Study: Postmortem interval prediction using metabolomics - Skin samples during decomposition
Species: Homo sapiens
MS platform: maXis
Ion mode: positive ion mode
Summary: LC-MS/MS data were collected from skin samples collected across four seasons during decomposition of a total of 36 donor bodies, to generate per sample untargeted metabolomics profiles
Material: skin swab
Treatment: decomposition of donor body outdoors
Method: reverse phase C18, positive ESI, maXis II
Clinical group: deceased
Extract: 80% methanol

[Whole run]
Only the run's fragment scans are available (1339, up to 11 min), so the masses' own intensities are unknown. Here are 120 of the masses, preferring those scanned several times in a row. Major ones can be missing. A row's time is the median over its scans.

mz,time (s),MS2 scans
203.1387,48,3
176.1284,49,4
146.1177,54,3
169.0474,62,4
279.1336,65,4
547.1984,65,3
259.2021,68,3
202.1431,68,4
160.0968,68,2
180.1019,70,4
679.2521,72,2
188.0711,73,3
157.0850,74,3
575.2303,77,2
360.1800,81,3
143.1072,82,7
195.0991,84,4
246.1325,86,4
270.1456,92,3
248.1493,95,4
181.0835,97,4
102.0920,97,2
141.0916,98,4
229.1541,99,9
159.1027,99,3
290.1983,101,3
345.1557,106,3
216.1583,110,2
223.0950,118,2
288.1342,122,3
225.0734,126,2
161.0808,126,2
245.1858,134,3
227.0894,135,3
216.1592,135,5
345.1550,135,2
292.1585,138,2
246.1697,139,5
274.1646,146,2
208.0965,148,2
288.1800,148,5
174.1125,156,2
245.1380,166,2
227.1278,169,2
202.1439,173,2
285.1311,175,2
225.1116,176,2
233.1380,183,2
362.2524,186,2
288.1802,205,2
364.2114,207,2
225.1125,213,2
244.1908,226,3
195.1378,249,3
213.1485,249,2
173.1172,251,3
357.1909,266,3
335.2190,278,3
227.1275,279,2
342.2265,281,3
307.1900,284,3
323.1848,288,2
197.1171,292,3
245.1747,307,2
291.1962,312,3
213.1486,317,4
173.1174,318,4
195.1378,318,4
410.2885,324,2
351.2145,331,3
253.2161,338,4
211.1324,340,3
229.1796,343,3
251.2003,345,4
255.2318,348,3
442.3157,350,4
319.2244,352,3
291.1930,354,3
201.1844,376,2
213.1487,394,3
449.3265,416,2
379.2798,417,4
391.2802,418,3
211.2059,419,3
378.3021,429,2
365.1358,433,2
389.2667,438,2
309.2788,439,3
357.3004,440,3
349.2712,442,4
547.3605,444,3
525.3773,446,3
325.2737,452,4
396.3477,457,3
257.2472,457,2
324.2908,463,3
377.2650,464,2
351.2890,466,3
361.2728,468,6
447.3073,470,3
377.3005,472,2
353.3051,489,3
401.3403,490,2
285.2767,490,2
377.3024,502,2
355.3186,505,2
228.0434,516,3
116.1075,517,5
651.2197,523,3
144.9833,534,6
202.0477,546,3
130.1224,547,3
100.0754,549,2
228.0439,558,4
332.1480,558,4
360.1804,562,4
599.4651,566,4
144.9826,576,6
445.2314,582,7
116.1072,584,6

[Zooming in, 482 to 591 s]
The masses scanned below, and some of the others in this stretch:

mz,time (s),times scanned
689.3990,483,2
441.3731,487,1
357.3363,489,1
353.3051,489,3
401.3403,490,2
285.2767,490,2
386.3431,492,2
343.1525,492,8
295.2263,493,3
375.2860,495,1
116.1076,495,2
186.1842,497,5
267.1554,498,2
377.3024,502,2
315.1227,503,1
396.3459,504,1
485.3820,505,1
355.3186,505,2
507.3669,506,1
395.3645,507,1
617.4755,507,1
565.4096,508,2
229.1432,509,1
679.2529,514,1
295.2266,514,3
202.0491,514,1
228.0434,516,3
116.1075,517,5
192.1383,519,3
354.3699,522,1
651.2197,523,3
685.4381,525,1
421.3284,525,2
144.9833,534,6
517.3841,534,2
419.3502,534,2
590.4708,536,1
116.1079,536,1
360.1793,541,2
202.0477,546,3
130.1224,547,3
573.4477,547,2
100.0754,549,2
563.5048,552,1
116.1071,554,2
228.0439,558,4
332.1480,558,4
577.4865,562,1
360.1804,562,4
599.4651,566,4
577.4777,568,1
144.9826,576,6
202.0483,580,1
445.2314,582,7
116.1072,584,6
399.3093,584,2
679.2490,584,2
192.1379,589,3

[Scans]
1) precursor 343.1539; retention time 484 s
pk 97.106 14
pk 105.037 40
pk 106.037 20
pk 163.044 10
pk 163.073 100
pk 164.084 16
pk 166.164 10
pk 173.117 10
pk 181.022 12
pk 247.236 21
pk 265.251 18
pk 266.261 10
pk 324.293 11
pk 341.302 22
Ion formula probably C20H23O5+. Some main peaks are unassigned, so the spectrum may be mixed.

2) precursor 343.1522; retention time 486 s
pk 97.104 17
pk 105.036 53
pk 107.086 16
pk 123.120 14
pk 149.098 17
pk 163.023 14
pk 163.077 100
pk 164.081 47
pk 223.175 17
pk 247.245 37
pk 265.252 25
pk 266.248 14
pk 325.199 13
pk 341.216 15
Tentatively Di(propylene glycol) dibenzoate, CC(COCC(C)OC(=O)c1ccccc1)OC(=O)c1ccccc1 or a related isomer (C20H22O5, [M+H]+). Some main peaks are unassigned, so the spectrum may be mixed.

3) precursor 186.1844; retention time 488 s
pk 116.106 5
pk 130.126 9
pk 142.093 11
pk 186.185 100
C11H24NO+; most likely C11H23NO as [M+H]+. No structure assigned.

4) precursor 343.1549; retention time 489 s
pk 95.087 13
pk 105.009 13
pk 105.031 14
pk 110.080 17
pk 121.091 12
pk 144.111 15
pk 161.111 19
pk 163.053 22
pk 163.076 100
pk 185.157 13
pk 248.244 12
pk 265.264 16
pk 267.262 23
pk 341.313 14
Ion formula C20H23O5+; adduct and structure open. A better scan would help confirm this. Some main peaks are unassigned, so the spectrum may be mixed.

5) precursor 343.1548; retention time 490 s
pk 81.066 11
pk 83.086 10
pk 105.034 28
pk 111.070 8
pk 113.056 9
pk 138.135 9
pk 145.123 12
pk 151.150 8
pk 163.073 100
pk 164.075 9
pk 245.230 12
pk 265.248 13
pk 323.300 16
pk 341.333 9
Ion formula probably C20H23O5+. Some main peaks are unassigned, so the spectrum may be mixed.

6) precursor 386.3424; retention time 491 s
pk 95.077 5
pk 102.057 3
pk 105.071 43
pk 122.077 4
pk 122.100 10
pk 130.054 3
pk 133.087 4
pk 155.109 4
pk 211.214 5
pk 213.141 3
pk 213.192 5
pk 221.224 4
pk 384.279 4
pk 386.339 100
Ion formula probably C26H44NO+. Confidence 0.74.
Annotated peaks:
- 105.071 C8H9+
- 221.224 C16H29+
- 386.339 C26H44NO+ precursor

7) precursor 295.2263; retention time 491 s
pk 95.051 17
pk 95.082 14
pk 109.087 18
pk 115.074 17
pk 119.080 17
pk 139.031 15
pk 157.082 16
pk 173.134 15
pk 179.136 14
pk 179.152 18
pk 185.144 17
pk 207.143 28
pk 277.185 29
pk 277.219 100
Ion formula probably C18H31O3+. Some main peaks are unassigned, so the spectrum may be mixed.

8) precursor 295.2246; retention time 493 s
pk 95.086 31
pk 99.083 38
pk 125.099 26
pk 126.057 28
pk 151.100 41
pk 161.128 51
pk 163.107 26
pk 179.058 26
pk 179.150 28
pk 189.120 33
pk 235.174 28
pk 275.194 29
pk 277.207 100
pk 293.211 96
Ion formula probably C18H31O3+. A better scan would help confirm this. Some main peaks are unassigned, so the spectrum may be mixed.

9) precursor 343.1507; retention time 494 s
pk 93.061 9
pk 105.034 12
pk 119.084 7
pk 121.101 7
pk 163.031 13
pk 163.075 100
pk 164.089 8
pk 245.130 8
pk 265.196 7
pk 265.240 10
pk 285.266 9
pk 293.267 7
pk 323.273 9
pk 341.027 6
[M+H]+ of C20H22O5; probably Di(propylene glycol) dibenzoate, CC(COCC(C)OC(=O)c1ccccc1)OC(=O)c1ccccc1 or a near isomer. Confidence 0.74.
Structure candidates for C20H22O5 [M+H]+, most likely first:
- Di(propylene glycol) dibenzoate, CC(COCC(C)OC(=O)c1ccccc1)OC(=O)c1ccccc1 0.43
- 2-(2-benzoyloxypropoxy)propyl benzoate, CC(COC(=O)c1ccccc1)OCC(C)OC(=O)c1ccccc1 0.03
- something else 0.54
Annotated peaks:
- 105.034 C7H5O+
- 119.084 C9H11+
- 121.101 C9H13+
- 163.075 C10H11O2+
- 245.130 C19H17+

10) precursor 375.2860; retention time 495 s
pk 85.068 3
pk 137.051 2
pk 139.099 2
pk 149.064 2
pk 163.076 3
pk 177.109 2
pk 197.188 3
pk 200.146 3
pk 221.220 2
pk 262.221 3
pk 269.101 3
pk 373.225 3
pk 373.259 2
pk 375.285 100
Ion formula probably C22H40NaO3+. This ion alone may not settle the call.

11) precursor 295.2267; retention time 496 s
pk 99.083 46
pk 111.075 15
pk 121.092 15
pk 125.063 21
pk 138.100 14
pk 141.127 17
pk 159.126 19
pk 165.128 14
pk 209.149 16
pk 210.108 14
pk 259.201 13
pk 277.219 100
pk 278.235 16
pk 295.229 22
C18H31O3+; most likely C18H30O3 as [M+H]+. No structure assigned.

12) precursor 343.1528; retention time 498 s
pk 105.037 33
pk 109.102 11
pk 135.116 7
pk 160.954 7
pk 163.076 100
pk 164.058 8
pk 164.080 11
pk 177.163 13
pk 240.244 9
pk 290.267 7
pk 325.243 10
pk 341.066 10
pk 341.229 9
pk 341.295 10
[M+H]+ of C20H22O5, probably Di(propylene glycol) dibenzoate, CC(COCC(C)OC(=O)c1ccccc1)OC(=O)c1ccccc1. Confidence 0.75.
Structure candidates for C20H22O5 [M+H]+, most likely first:
- Di(propylene glycol) dibenzoate, CC(COCC(C)OC(=O)c1ccccc1)OC(=O)c1ccccc1 0.75
- 3-(3-benzoyloxypropoxy)propyl benzoate, O=C(OCCCOCCCOC(=O)c1ccccc1)c1ccccc1 0.07
- 2-(2-benzoyloxypropoxy)propyl benzoate, CC(COC(=O)c1ccccc1)OCC(C)OC(=O)c1ccccc1 0.07
- something else 0.11
Annotated peaks:
- 109.102 C8H13+
- 135.116 C10H15+
- 163.076 C10H11O2+ from *CC(C)OC(=O)c1ccccc1

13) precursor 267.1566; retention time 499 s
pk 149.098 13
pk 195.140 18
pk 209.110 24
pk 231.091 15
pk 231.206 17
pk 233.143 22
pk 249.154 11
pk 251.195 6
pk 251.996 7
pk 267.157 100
Ion formula probably C15H23O4+. A better scan would help confirm this.

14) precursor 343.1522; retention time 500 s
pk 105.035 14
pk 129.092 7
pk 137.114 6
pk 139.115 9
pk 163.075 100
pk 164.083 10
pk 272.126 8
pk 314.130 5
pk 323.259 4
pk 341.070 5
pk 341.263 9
[M+H]+ of C20H22O5; best candidate, uncertain: Di(propylene glycol) dibenzoate, CC(COCC(C)OC(=O)c1ccccc1)OC(=O)c1ccccc1. Confidence 0.59. Likely class: Benzene and substituted derivatives.
Structure candidates for C20H22O5 [M+H]+, most likely first:
- Di(propylene glycol) dibenzoate, CC(COCC(C)OC(=O)c1ccccc1)OC(=O)c1ccccc1 0.59
- 2-(2-benzoyloxypropoxy)propyl benzoate, CC(COC(=O)c1ccccc1)OCC(C)OC(=O)c1ccccc1 0.11
- 3-(3-benzoyloxypropoxy)propyl benzoate, O=C(OCCCOCCCOC(=O)c1ccccc1)c1ccccc1 0.10
- 2-(1-benzoyloxypropan-2-yloxy)propyl benzoate, CC(COC(=O)c1ccccc1)OC(C)COC(=O)c1ccccc1 0.09
- something else 0.11
Annotated peaks:
- 105.035 C7H5O+
- 129.092 C7H13O2+
- 163.075 C10H11O2+

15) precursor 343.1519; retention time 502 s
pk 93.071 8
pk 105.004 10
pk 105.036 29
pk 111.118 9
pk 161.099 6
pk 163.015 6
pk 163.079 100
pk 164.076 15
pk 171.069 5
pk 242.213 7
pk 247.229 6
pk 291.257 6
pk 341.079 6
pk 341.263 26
Ion formula C20H23O5+; adduct and structure open. A better scan would help confirm this. Some main peaks are unassigned, so the spectrum may be mixed.

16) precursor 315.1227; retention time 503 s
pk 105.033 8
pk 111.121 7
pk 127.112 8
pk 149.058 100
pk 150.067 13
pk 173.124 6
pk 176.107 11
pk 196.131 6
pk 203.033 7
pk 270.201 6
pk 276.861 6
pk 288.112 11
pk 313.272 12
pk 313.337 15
[M+H]+ of C18H18O5; best candidate, uncertain: Diethylene glycol dibenzoate, O=C(OCCOCCOC(=O)c1ccccc1)c1ccccc1. Confidence 0.57.
Structure candidates for C18H18O5 [M+H]+, most likely first:
- Diethylene glycol dibenzoate, O=C(OCCOCCOC(=O)c1ccccc1)c1ccccc1 0.57
- something else 0.43
Annotated peaks:
- 105.033 C7H5O+
- 149.058 C9H9O2+
- 203.033 C11H7O4+

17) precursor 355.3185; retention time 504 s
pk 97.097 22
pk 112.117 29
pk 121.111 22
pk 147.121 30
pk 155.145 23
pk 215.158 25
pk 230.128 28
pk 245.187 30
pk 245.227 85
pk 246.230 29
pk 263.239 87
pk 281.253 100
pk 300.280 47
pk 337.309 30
Mass differences fit H2O to 337.309.

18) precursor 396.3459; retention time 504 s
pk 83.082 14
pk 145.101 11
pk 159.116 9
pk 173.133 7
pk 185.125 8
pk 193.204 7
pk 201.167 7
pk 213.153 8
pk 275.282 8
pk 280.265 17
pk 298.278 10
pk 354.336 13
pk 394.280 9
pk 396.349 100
Ion formula probably C24H46NO3+.

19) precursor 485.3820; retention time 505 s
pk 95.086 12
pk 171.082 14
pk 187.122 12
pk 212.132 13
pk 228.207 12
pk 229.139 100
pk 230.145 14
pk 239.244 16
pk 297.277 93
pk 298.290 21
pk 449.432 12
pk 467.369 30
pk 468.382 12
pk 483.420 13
Ion formula probably C28H53O6+. Some main peaks are unassigned, so the spectrum may be mixed.

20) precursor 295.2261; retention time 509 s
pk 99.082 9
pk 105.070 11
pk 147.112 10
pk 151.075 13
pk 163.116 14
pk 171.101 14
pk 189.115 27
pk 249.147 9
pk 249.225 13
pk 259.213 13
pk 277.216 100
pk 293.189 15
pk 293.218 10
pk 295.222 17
C18H31O3+; most likely C18H30O3 as [M+H]+. No structure assigned. Confidence 0.71.
Annotated peaks:
- 99.082 C6H11O+
- 105.070 C8H9+
- 151.075 C9H11O2+
- 171.101 C9H15O3+
- 277.216 C18H29O2+

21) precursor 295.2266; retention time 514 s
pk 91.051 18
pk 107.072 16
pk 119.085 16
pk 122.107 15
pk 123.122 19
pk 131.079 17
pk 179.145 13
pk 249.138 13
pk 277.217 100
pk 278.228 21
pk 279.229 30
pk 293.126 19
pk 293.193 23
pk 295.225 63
Ion formula C18H31O3+; adduct and structure open.

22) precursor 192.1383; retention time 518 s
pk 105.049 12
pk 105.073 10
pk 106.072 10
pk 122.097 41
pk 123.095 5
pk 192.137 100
C12H18NO+; most likely C12H17NO as [M+H]+. No structure assigned. A better scan would help confirm this. Confidence 0.93.
Structure candidates for C12H17NO [M+H]+, most likely first:
- N-Phenethylisobutyramide, CC(C)C(=O)NCCc1ccccc1 0.22
- C4 0 N-Acyl 2-phenylethylamine, CCCC(=O)NCCc1ccccc1 0.12
- something else 0.66
Annotated peaks:
- 122.097 C8H12N+
- 192.137 C12H18NO+ precursor

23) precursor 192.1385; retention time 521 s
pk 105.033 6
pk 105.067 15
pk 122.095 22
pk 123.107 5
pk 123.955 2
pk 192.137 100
Ion formula C12H18NO+; adduct and structure open. A better scan would help confirm this.

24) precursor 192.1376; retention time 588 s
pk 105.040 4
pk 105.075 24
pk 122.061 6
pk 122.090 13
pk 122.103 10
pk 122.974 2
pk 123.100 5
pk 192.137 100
Ion formula probably C12H18NO+. A better scan would help confirm this.

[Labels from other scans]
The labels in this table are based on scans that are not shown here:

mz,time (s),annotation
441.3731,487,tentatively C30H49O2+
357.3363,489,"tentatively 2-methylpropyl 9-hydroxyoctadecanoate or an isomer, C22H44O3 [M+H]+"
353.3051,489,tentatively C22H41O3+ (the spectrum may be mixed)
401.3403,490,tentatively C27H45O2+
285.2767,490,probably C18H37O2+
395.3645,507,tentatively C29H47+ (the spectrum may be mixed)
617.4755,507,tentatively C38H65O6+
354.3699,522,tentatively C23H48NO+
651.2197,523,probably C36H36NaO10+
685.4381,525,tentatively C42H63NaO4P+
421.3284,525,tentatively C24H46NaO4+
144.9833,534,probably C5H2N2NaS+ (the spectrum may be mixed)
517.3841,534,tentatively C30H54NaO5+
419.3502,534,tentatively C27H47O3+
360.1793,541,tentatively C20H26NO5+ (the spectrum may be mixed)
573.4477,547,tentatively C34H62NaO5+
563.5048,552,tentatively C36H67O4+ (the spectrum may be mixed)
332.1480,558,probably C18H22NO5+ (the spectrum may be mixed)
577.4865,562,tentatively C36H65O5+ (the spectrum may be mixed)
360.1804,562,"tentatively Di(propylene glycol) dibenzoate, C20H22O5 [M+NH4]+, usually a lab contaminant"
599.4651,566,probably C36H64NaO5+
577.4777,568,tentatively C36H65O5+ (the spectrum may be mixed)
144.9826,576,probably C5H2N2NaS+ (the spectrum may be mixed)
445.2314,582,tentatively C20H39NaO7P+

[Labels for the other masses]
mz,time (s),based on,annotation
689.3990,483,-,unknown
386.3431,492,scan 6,tentatively C26H44NO+
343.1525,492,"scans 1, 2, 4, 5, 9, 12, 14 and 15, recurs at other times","likely Di(propylene glycol) dibenzoate or an isomer, C20H22O5 [M+H]+, usually a lab contaminant (perhaps background, or a peak's tail)"
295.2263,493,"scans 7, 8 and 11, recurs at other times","probably C18H30O3 [M+H]+ (perhaps background, or a peak's tail)"
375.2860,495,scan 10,tentatively C22H40NaO3+
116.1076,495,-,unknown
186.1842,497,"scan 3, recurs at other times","probably C11H23NO [M+H]+ (perhaps background, or a peak's tail)"
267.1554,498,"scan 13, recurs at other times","tentatively C15H23O4+ (perhaps background, or a peak's tail)"
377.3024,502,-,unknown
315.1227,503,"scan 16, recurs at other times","tentatively Diethylene glycol dibenzoate, C18H18O5 [M+H]+, usually a lab contaminant (perhaps background, or a peak's tail)"
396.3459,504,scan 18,tentatively C24H46NO3+
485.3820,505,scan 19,tentatively C28H53O6+ (the spectrum may be mixed)
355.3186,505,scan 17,unknown
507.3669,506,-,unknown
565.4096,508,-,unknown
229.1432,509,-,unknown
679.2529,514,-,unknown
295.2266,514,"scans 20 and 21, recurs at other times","probably C18H30O3 [M+H]+ (perhaps background, or a peak's tail)"
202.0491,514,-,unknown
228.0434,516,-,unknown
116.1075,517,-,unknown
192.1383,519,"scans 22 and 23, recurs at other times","probably C12H17NO [M+H]+ (perhaps background, or a peak's tail)"
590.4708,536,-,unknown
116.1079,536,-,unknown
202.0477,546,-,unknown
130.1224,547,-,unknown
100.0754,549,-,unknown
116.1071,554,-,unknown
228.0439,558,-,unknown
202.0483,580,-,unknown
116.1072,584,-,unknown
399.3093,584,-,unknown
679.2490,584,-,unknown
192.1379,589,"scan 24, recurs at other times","tentatively C12H18NO+ (perhaps background, or a peak's tail)"